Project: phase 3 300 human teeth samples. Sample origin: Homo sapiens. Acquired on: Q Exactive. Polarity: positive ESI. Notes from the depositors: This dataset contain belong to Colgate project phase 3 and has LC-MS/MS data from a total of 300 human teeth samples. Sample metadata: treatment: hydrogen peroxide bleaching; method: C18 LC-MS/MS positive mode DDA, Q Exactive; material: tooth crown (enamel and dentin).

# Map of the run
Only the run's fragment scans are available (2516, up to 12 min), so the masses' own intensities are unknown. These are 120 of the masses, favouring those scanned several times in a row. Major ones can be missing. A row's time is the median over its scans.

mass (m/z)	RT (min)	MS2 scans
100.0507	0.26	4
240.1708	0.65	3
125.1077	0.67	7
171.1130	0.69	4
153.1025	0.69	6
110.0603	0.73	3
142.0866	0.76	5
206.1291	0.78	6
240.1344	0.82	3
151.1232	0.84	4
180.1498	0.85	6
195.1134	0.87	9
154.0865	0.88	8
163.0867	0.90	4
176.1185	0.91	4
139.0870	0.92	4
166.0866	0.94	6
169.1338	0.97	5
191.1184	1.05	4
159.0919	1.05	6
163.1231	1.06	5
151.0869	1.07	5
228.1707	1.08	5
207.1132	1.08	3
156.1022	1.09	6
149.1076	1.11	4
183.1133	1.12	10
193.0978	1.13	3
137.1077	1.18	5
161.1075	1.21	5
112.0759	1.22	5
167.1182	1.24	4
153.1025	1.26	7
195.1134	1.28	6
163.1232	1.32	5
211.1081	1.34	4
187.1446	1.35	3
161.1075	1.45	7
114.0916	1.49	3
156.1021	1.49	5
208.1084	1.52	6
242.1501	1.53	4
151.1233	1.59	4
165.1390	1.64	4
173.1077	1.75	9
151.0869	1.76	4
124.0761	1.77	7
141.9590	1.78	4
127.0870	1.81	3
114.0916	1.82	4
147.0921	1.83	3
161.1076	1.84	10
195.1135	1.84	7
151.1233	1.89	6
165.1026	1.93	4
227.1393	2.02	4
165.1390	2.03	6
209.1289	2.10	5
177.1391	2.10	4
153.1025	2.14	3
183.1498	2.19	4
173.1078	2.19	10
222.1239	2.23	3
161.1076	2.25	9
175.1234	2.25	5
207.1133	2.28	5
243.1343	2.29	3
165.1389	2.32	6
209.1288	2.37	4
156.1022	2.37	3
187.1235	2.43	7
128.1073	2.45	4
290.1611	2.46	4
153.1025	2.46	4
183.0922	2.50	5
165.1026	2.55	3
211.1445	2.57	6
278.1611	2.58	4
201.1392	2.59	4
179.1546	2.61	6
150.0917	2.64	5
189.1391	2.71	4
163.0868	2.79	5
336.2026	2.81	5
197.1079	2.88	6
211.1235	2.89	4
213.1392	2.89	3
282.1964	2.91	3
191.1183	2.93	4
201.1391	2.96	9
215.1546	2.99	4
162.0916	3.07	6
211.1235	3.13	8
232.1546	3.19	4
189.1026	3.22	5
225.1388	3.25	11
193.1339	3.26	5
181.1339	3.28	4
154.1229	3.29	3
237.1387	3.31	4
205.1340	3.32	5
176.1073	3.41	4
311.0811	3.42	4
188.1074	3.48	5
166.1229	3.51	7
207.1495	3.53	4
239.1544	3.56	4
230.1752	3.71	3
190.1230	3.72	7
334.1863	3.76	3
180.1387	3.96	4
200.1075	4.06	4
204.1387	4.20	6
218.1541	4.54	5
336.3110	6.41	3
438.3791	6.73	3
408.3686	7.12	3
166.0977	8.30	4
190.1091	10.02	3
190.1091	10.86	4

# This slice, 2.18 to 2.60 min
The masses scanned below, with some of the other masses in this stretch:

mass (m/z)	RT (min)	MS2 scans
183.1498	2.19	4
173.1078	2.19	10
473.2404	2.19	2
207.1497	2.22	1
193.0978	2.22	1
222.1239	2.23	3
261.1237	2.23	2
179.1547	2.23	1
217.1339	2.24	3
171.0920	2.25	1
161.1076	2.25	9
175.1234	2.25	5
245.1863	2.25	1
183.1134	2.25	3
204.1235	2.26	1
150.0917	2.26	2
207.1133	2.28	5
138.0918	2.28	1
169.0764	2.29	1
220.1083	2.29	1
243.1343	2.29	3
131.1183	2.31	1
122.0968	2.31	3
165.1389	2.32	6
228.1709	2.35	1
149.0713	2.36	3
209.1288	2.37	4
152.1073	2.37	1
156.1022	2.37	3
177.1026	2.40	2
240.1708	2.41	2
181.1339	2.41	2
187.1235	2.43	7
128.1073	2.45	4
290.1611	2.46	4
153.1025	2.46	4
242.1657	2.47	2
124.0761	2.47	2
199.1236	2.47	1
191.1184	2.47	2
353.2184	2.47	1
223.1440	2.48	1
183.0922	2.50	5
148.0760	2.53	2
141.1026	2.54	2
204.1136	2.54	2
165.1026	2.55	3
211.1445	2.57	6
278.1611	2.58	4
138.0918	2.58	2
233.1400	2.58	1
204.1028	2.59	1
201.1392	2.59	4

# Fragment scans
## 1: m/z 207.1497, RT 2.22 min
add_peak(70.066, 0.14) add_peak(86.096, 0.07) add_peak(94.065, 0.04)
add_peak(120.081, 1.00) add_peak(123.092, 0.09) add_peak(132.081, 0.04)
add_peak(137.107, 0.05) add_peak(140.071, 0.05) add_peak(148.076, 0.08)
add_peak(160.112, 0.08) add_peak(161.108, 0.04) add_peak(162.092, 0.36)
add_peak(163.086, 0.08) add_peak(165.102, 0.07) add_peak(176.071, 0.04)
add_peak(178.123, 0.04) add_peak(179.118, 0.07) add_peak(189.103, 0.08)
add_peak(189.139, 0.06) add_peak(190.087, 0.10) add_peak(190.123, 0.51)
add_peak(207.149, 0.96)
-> Composition C12H19N2O+; not identified further. Estimated probability 0.98.
Peak formulas, by exact mass:
70.066: C4H8N+
86.096: C5H12N+
120.081: C8H10N+ (C4H9NO lost)
123.092: C7H11N2+ (C5H8O lost)
137.107: C8H13N2+ (C4H6O lost)
148.076: C9H10NO+ (C3H9N lost)
160.112: C11H14N+ (CH5NO lost)
162.092: C10H12NO+ (C2H7N lost)
163.086: C9H11N2O+ (C3H8 lost)
165.102: C9H13N2O+ (C3H6 lost)
178.123: C11H16NO+ (CH3N lost)
179.118: C10H15N2O+ (C2H4 lost)
189.139: C12H17N2+ (H2O lost)
190.123: C12H16NO+ (NH3 lost)
207.149: precursor

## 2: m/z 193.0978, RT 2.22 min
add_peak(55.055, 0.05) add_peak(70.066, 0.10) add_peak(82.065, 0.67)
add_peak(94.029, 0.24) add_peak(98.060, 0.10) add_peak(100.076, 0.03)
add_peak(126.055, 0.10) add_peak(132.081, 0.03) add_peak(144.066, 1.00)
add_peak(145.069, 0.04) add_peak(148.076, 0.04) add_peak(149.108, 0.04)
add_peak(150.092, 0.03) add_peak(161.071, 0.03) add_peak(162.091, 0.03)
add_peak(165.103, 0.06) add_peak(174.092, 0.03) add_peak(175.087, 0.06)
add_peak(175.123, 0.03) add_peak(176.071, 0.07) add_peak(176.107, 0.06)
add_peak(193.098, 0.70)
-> Best ion formula, uncertain: C10H13N2O2+. Estimated probability 0.59.
Peak formulas, by exact mass:
55.055: C4H7+
70.066: C4H8N+
82.065: C5H8N+
94.029: C5H4NO+ (C5H9NO lost)
98.060: C5H8NO+ (C5H5NO lost)
126.055: C6H8NO2+ (C4H5N lost)
165.103: C9H13N2O+ (CO lost)
175.087: C10H11N2O+ (H2O lost)
176.071: C10H10NO2+ (NH3 lost)
193.098: precursor

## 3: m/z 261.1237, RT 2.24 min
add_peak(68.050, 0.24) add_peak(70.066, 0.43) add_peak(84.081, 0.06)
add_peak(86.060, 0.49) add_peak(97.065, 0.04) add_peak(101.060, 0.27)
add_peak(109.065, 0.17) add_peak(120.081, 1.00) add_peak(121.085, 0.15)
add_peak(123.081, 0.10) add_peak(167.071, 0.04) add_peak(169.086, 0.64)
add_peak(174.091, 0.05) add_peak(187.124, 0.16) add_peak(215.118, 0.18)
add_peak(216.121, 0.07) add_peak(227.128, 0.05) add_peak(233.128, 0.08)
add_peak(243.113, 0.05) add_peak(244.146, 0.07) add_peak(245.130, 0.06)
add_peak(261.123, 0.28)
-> Composition C14H17N2O3+; not identified further. Estimated probability 1.00. Likely class: Carboxylic acids and derivatives.
Peak formulas, by exact mass:
68.050: C4H6N+
70.066: C4H8N+
84.081: C5H10N+
86.060: C4H8NO+
97.065: C6H9O+
101.060: C5H9O2+
109.065: C7H9O+
120.081: C8H10N+
123.081: C8H11O+
167.071: C9H11O3+ (C5H6N2 lost)
169.086: C9H13O3+ (C5H4N2 lost)
174.091: C11H12NO+ (C3H5NO2 lost)
187.124: C12H15N2+ (C2H2O3 lost)
215.118: C13H15N2O+ (CH2O2 lost)
233.128: C13H17N2O2+ (CO lost)
243.113: C14H15N2O2+ (H2O lost)
261.123: precursor

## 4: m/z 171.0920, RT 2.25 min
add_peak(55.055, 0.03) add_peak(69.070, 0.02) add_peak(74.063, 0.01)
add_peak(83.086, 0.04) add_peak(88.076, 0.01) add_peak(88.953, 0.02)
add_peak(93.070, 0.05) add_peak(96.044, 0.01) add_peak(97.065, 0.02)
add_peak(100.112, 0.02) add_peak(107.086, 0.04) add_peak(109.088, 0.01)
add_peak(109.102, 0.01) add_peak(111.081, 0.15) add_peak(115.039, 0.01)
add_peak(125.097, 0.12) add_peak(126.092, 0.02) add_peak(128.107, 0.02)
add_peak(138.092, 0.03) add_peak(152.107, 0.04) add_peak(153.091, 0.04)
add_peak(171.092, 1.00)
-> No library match. Formula: undetermined. Fragments with one fitting formula: 107.086 C8H11+, 93.070 C7H9+, 83.086 C6H11+, 69.070 C5H9+, 55.055 C4H7+.

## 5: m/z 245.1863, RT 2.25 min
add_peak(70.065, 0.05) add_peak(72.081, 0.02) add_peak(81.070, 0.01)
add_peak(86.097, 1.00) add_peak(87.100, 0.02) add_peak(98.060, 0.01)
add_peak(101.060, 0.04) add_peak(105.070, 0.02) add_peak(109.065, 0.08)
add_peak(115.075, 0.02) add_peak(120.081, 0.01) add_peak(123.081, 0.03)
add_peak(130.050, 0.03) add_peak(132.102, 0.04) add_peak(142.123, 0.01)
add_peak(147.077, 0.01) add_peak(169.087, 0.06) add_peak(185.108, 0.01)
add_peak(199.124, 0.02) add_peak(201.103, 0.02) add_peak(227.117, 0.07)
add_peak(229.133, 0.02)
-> [M+H]+ of C12H24N2O3; a weak lead is Leucylleucine, CC(C)CC(N)C(=O)NC(CC(C)C)C(=O)O or something close to it. Estimated probability 0.66. Likely class: Carboxylic acids and derivatives.
Peak formulas, by exact mass:
70.065: C4H8N+
86.097: C5H12N+
109.065: C7H9O+
132.102: C6H14NO2+

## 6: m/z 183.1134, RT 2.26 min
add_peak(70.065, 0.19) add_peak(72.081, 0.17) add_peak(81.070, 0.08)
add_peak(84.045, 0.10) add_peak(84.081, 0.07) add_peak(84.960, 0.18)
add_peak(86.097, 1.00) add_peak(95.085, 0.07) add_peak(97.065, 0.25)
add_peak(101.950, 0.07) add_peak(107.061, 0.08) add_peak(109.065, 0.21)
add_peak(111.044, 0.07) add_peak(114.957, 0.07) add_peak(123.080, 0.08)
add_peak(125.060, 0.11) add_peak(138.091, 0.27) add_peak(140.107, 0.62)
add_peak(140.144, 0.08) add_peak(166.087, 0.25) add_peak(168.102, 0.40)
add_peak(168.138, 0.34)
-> Best ion formula, uncertain: C9H15N2O2+. Estimated probability 0.51.
Peak formulas, by exact mass:
70.065: C4H8N+
72.081: C4H10N+
81.070: C6H9+
84.045: C4H6NO+ (C5H9NO lost)
84.081: C5H10N+ (C4H5NO2 lost)
86.097: C5H12N+ (C4H3NO2 lost)
95.085: C7H11+ (C2H4N2O2 lost)
97.065: C6H9O+ (C3H6N2O lost)
107.061: C6H7N2+ (C3H8O2 lost)
109.065: C7H9O+ (C2H6N2O lost)
111.044: C6H7O2+ (C3H8N2 lost)
123.080: C8H11O+ (CH4N2O lost)
125.060: C7H9O2+ (C2H6N2 lost)
138.091: C8H12NO+ (CH3NO lost)
140.107: C8H14NO+ (HNCO lost)
166.087: C9H12NO2+ (NH3 lost)

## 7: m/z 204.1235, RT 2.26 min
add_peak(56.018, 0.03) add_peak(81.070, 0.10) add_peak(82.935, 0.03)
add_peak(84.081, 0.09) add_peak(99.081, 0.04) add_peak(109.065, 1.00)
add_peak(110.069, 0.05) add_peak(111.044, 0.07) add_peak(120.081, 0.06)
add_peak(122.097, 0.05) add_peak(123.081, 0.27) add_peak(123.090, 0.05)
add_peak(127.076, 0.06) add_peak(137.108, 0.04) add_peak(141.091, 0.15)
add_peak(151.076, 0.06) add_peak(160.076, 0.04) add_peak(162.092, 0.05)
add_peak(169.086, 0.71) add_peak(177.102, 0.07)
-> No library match. Formula candidates: C9H18NO4+, score 0.73. Under C9H18NO4+: peaks explained: 169.086 C9H13O3+, 151.076 C9H11O2+, 141.091 C8H13O2+, 127.076 C7H11O2+, 123.081 C8H11O+, 122.097 C8H12N+, 120.081 C8H10N+, 111.044 C6H7O2+, 109.065 C7H9O+, 84.081 C5H10N+, 81.070 C6H9+. Mass differences fit H2O + NH3 to 169.086.

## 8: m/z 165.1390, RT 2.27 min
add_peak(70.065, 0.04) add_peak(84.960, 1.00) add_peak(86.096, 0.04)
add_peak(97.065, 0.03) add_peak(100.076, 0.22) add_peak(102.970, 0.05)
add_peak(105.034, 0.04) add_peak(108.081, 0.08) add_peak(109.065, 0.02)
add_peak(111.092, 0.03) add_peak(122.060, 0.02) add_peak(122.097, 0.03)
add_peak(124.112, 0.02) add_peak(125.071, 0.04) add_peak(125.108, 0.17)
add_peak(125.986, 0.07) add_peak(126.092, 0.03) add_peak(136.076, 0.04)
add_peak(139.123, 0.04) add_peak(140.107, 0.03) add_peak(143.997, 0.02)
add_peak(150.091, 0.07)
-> Best ion formula, uncertain: C10H17N2+. A better scan would help confirm this. Some main peaks are unassigned, so the spectrum may be mixed.

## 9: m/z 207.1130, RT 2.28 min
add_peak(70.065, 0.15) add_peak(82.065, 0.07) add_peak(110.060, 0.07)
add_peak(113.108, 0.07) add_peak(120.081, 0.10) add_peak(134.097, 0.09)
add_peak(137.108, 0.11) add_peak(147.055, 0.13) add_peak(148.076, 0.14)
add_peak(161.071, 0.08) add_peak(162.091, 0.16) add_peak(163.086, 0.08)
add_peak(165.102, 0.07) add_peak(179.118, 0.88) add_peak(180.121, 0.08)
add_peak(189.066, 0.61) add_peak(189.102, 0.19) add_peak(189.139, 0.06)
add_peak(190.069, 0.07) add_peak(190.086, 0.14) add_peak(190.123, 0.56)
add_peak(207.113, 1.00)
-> Composition C11H15N2O2+; not identified further. Estimated probability 0.99.
Peak formulas, by exact mass:
70.065: C4H8N+
82.065: C5H8N+
110.060: C6H8NO+ (C5H7NO lost)
120.081: C8H10N+ (C3H5NO2 lost)
134.097: C9H12N+ (C2H3NO2 lost)
137.108: C8H13N2+ (C3H2O2 lost)
147.055: C8H7N2O+ (C3H8O lost)
148.076: C9H10NO+ (C2H5NO lost)
161.071: C9H9N2O+ (C2H6O lost)
162.091: C10H12NO+ (CH3NO lost)
163.086: C9H11N2O+ (C2H4O lost)
165.102: C9H13N2O+ (C2H2O lost)
179.118: C10H15N2O+ (CO lost)
189.102: C11H13N2O+ (H2O lost)
190.086: C11H12NO2+ (NH3 lost)
207.113: precursor

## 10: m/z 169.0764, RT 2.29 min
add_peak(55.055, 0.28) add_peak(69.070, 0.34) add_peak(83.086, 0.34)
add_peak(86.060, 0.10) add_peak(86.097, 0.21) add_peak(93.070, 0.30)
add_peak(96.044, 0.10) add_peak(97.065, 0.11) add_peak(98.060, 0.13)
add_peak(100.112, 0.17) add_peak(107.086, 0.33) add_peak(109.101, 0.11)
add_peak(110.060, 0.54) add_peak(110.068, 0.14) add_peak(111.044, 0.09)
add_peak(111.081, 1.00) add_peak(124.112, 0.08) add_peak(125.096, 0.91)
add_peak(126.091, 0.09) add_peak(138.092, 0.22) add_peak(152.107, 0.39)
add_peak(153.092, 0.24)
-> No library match. Formula: undetermined. Fragments with one fitting formula: 109.101 C8H13+, 107.086 C8H11+, 93.070 C7H9+, 83.086 C6H11+, 69.070 C5H9+.

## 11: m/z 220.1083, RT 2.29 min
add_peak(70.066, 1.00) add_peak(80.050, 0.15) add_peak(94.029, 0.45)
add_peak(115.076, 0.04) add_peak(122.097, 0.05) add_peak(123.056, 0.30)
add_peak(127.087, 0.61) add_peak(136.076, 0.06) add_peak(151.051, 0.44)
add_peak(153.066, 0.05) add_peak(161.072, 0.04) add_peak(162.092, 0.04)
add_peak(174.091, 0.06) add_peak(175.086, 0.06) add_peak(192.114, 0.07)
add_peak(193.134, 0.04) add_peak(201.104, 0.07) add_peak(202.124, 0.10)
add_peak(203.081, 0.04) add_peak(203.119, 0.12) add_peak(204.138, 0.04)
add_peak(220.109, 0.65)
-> Likely formula C11H13N3O2 ([M+H]+, ion C11H14N3O2+). Estimated probability 0.85. Likely class: Carboxylic acids and derivatives.
Ranked candidates for C11H13N3O2 [M+H]+:
O=C(c1ccc[nH]1)N1CC(=O)N(C2CC2)C1 (in silico) (13%)
other (87%)
Peak formulas, by exact mass:
70.066: C4H8N+
80.050: C5H6N+
94.029: C5H4NO+
122.097: C8H12N+ (C3H2N2O2 lost)
123.056: C6H7N2O+ (C5H7NO lost)
127.087: C6H11N2O+ (C5H3NO lost)
136.076: C8H10NO+ (C3H4N2O lost)
151.051: C7H7N2O2+ (C4H7N lost)
153.066: C7H9N2O2+ (C4H5N lost)
161.072: C9H9N2O+ (C2H5NO lost)
175.086: C10H11N2O+ (CH3NO lost)
192.114: C10H14N3O+ (CO lost)
203.081: C11H11N2O2+ (NH3 lost)
220.109: precursor

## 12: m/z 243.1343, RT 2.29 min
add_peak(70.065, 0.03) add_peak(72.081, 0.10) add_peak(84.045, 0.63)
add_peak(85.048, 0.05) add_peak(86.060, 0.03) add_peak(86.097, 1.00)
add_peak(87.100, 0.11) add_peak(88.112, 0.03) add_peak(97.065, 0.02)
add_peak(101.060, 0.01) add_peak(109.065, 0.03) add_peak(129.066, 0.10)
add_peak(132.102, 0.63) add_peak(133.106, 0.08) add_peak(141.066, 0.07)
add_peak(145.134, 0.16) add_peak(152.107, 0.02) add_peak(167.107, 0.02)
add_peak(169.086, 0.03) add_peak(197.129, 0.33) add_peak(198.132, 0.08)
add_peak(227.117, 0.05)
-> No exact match. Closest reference: Pyroglutamylvaline, CC(C)C(NC(=O)C1CCC(=O)N1)C(=O)O ([M+H]+ 229.1183), shifted by +14.0157 (+CH2). Formula C11H18N2O4, [M+H]+. The scaffold is a hypothesis.
Peak formulas, by exact mass:
70.065: C4H8N+
72.081: C4H10N+
84.045: C4H6NO+
86.097: C5H12N+
129.066: C5H9N2O2+
132.102: C6H14NO2+
152.107: C9H14NO+ (C2H5NO3 lost)
197.129: C10H17N2O2+ (CH2O2 lost)

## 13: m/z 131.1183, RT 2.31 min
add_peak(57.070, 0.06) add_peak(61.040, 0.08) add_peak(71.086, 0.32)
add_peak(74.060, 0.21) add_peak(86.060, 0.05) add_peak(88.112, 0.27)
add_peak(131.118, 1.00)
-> Likely formula C6H14N2O ([M+H]+, ion C6H15N2O+). Estimated probability 0.98. Likely class: Organic carbonic acids and derivatives.
Ranked candidates for C6H14N2O [M+H]+:
pentylurea, CCCCCNC(N)=O (21%)
3-methylbutylurea, CC(C)CCNC(N)=O (4%)
other (75%)
Peak formulas, by exact mass:
57.070: C4H9+ (C2H6N2O lost)
71.086: C5H11+ (CH4N2O lost)
74.060: C3H8NO+ (C3H7N lost)
86.060: C4H8NO+ (C2H7N lost)
88.112: C5H14N+ (HNCO lost)
131.118: precursor

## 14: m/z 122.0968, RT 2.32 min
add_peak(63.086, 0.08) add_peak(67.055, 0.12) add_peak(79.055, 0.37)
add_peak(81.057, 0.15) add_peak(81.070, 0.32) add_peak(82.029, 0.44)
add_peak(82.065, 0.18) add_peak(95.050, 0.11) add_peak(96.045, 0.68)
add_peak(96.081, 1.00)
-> Composition C8H12N+; not identified further. Estimated probability 0.95.
Peak formulas, by exact mass:
67.055: C5H7+ (C3H5N lost)
79.055: C6H7+ (C2H5N lost)
81.070: C6H9+ (C2H3N lost)
82.065: C5H8N+ (C3H4 lost)
96.081: C6H10N+ (C2H2 lost)

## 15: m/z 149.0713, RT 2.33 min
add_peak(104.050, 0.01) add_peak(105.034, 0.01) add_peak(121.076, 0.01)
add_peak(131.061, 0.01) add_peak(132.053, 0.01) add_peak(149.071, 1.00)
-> Composition C8H9N2O+; not identified further. Estimated probability 1.00.
Peak formulas, by exact mass:
104.050: C7H6N+ (CH3NO lost)
105.034: C7H5O+ (CH4N2 lost)
121.076: C7H9N2+ (CO lost)
131.061: C8H7N2+ (H2O lost)
149.071: precursor

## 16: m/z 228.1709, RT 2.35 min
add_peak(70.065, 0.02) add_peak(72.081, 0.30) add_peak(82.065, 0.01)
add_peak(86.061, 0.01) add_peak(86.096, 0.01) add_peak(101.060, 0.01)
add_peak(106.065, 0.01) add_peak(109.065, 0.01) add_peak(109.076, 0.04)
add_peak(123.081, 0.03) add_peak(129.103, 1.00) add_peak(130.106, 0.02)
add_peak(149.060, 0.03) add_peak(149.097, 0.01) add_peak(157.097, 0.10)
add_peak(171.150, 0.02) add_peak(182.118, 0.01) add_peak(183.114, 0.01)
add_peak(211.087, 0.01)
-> Best ion formula, uncertain: C11H22N3O2+. Estimated probability 0.76. Likely class: Carboxylic acids and derivatives.
Peak formulas, by exact mass:
72.081: C4H10N+
129.103: C6H13N2O+ (C5H9NO lost)
157.097: C7H13N2O2+ (C4H9N lost)

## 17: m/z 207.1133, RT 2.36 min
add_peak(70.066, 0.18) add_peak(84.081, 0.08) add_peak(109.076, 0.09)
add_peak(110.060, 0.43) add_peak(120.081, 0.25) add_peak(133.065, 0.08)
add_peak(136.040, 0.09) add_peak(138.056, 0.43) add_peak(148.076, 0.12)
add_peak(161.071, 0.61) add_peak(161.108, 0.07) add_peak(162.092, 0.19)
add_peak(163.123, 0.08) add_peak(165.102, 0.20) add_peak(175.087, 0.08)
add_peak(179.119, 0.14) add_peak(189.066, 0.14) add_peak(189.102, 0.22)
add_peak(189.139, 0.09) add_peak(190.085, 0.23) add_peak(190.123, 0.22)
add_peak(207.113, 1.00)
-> Composition C11H15N2O2+; not identified further. Estimated probability 1.00.
Peak formulas, by exact mass:
70.066: C4H8N+
84.081: C5H10N+
109.076: C6H9N2+ (C5H6O2 lost)
110.060: C6H8NO+ (C5H7NO lost)
120.081: C8H10N+ (C3H5NO2 lost)
133.065: C9H9O+ (C2H6N2O lost)
136.040: C7H6NO2+ (C4H9N lost)
138.056: C7H8NO2+ (C4H7N lost)
148.076: C9H10NO+ (C2H5NO lost)
161.071: C9H9N2O+ (C2H6O lost)
161.108: C10H13N2+ (CH2O2 lost)
162.092: C10H12NO+ (CH3NO lost)
163.123: C10H15N2+ (CO2 lost)
165.102: C9H13N2O+ (C2H2O lost)
175.087: C10H11N2O+ (CH4O lost)
179.119: C10H15N2O+ (CO lost)
189.102: C11H13N2O+ (H2O lost)
207.113: precursor

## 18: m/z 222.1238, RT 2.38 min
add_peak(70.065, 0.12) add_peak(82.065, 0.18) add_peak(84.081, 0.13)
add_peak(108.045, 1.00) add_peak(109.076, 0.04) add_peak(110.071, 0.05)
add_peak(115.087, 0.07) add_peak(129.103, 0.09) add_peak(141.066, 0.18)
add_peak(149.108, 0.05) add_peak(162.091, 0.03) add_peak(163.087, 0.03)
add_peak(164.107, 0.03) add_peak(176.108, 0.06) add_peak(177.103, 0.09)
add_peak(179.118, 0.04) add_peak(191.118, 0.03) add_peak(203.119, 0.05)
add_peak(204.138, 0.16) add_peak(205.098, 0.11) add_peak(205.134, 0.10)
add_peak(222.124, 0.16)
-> Composition C11H16N3O2+; not identified further. Estimated probability 0.98.
Peak formulas, by exact mass:
70.065: C4H8N+
82.065: C5H8N+
84.081: C5H10N+
108.045: C6H6NO+
110.071: C5H8N3+
115.087: C5H11N2O+
129.103: C6H13N2O+ (C5H3NO lost)
141.066: C6H9N2O2+ (C5H7N lost)
149.108: C9H13N2+ (C2H3NO2 lost)
177.103: C10H13N2O+ (CH3NO lost)
179.118: C10H15N2O+ (HNCO lost)
205.098: C11H13N2O2+ (NH3 lost)
222.124: precursor

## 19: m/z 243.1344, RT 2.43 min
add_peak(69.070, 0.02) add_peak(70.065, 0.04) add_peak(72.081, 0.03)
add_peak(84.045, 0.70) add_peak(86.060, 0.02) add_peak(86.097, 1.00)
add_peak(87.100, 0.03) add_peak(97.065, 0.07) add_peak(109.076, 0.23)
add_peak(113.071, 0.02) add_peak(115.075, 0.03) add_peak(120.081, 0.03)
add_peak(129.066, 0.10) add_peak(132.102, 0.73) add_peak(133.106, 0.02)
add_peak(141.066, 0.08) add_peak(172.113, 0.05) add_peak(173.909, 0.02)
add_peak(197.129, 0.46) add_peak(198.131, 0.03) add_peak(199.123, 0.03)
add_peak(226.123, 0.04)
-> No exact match. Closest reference: Pyroglutamylvaline, CC(C)C(NC(=O)C1CCC(=O)N1)C(=O)O ([M+H]+ 229.1183), shifted by +14.0157 (+CH2). Formula C11H18N2O4, [M+H]+. Likely change: one more CH2 (methylated form or homolog). Treat the relationship as a lead only.
Peak formulas, by exact mass:
69.070: C5H9+
70.065: C4H8N+
72.081: C4H10N+
84.045: C4H6NO+
86.097: C5H12N+
129.066: C5H9N2O2+
132.102: C6H14NO2+
197.129: C10H17N2O2+ (CH2O2 lost)

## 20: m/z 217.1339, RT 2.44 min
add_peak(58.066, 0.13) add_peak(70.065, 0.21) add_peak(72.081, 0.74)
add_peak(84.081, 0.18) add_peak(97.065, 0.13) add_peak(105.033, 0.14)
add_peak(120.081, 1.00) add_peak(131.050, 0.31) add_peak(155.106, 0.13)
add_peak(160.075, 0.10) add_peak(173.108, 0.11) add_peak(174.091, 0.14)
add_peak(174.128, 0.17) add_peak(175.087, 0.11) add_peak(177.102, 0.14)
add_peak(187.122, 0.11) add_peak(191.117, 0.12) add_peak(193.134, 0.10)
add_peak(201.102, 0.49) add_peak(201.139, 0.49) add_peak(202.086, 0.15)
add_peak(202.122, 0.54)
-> Best ion formula, uncertain: C13H17N2O+. Estimated probability 0.75.
Peak formulas, by exact mass:
58.066: C3H8N+
70.065: C4H8N+
72.081: C4H10N+
84.081: C5H10N+
97.065: C6H9O+
105.033: C7H5O+
120.081: C8H10N+ (C5H7NO lost)
131.050: C9H7O+ (C4H10N2 lost)
160.075: C10H10NO+ (C3H7N lost)
173.108: C11H13N2+ (C2H4O lost)
174.091: C11H12NO+ (C2H5N lost)
174.128: C12H16N+ (HNCO lost)
175.087: C10H11N2O+ (C3H6 lost)
177.102: C10H13N2O+ (C3H4 lost)
201.102: C12H13N2O+ (CH4 lost)

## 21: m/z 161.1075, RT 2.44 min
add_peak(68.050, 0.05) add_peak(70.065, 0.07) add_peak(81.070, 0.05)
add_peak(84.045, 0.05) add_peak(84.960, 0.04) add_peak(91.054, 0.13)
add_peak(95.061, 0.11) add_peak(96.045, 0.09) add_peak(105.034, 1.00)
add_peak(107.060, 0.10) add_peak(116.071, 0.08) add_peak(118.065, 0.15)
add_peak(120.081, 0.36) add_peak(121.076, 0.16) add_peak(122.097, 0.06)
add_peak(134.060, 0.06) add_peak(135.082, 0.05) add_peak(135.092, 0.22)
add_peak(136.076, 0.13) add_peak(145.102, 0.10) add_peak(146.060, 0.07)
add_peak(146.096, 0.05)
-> Best ion formula, uncertain: C10H13N2+. A better scan would help confirm this. Some main peaks are unassigned, so the spectrum may be mixed.

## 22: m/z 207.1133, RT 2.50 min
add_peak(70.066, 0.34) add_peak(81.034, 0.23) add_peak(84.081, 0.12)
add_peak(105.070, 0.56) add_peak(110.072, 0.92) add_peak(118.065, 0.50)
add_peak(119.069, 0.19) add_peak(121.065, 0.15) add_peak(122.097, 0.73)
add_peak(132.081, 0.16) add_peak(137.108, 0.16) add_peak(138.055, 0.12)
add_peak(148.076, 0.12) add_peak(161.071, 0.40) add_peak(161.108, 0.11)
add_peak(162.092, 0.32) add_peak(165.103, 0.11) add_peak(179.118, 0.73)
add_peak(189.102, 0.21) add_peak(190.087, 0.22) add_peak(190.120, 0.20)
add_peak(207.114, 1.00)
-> Likely formula C11H14N2O2 ([M+H]+, ion C11H15N2O2+). Estimated probability 0.84.
Peak formulas, by exact mass:
70.066: C4H8N+
81.034: C5H5O+
84.081: C5H10N+
105.070: C8H9+
118.065: C8H8N+ (C3H7NO2 lost)
121.065: C8H9O+ (C3H6N2O lost)
122.097: C8H12N+ (C3H3NO2 lost)
132.081: C9H10N+ (C2H5NO2 lost)
137.108: C8H13N2+ (C3H2O2 lost)
138.055: C7H8NO2+ (C4H7N lost)
148.076: C9H10NO+ (C2H5NO lost)
161.071: C9H9N2O+ (C2H6O lost)
161.108: C10H13N2+ (CH2O2 lost)
162.092: C10H12NO+ (CH3NO lost)
165.103: C9H13N2O+ (C2H2O lost)
179.118: C10H15N2O+ (CO lost)
189.102: C11H13N2O+ (H2O lost)
190.087: C11H12NO2+ (NH3 lost)
207.114: precursor

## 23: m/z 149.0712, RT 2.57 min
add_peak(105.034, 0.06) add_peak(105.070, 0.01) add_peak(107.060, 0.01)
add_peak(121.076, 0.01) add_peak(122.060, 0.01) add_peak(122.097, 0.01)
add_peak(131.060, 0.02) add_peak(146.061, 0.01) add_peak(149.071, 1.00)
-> Composition C8H9N2O+; not identified further. Estimated probability 1.00.
Peak formulas, by exact mass:
105.034: C7H5O+ (CH4N2 lost)
107.060: C6H7N2+ (C2H2O lost)
121.076: C7H9N2+ (CO lost)
122.060: C7H8NO+ (HCN lost)
131.060: C8H7N2+ (H2O lost)
149.071: precursor

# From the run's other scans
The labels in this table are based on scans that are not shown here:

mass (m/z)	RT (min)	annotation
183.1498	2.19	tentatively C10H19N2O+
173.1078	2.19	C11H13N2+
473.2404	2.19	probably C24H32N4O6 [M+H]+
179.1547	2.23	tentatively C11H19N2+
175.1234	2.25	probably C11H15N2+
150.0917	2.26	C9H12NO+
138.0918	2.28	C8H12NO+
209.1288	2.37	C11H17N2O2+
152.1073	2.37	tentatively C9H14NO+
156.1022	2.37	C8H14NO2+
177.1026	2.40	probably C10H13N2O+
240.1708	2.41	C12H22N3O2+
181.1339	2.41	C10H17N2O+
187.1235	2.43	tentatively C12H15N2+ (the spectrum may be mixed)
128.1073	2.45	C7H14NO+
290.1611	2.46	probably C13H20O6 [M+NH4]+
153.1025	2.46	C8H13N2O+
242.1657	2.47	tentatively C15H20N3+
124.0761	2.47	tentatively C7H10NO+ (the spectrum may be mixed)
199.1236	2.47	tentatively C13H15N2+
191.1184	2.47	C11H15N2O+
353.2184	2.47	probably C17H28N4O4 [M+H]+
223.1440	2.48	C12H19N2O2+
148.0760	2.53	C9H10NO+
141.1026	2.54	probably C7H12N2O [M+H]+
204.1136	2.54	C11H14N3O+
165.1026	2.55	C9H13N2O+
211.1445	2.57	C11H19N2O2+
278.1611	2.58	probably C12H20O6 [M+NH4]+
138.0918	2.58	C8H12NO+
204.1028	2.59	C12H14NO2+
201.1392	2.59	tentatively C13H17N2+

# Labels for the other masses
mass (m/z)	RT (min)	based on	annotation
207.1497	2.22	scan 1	C12H19N2O+
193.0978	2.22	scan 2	tentatively C10H13N2O2+
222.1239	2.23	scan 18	C11H16N3O2+
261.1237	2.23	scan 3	C14H17N2O3+
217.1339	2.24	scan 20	tentatively C13H17N2O+
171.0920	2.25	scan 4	unassigned
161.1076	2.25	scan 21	tentatively C10H13N2+ (the spectrum may be mixed)
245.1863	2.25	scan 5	tentatively Leucylleucine or an isomer, C12H24N2O3 [M+H]+
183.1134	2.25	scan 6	tentatively C9H15N2O2+
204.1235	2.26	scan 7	unassigned
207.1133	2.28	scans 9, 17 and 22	probably C11H14N2O2 [M+H]+
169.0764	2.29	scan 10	unassigned
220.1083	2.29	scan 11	probably C11H13N3O2 [M+H]+
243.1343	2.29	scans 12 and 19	probably C11H18N2O4 [M+H]+
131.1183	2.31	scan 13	probably C6H14N2O [M+H]+
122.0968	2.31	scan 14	C8H12N+
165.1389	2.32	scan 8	tentatively C10H17N2+ (the spectrum may be mixed)
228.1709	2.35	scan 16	tentatively C11H22N3O2+
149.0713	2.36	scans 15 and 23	C8H9N2O+
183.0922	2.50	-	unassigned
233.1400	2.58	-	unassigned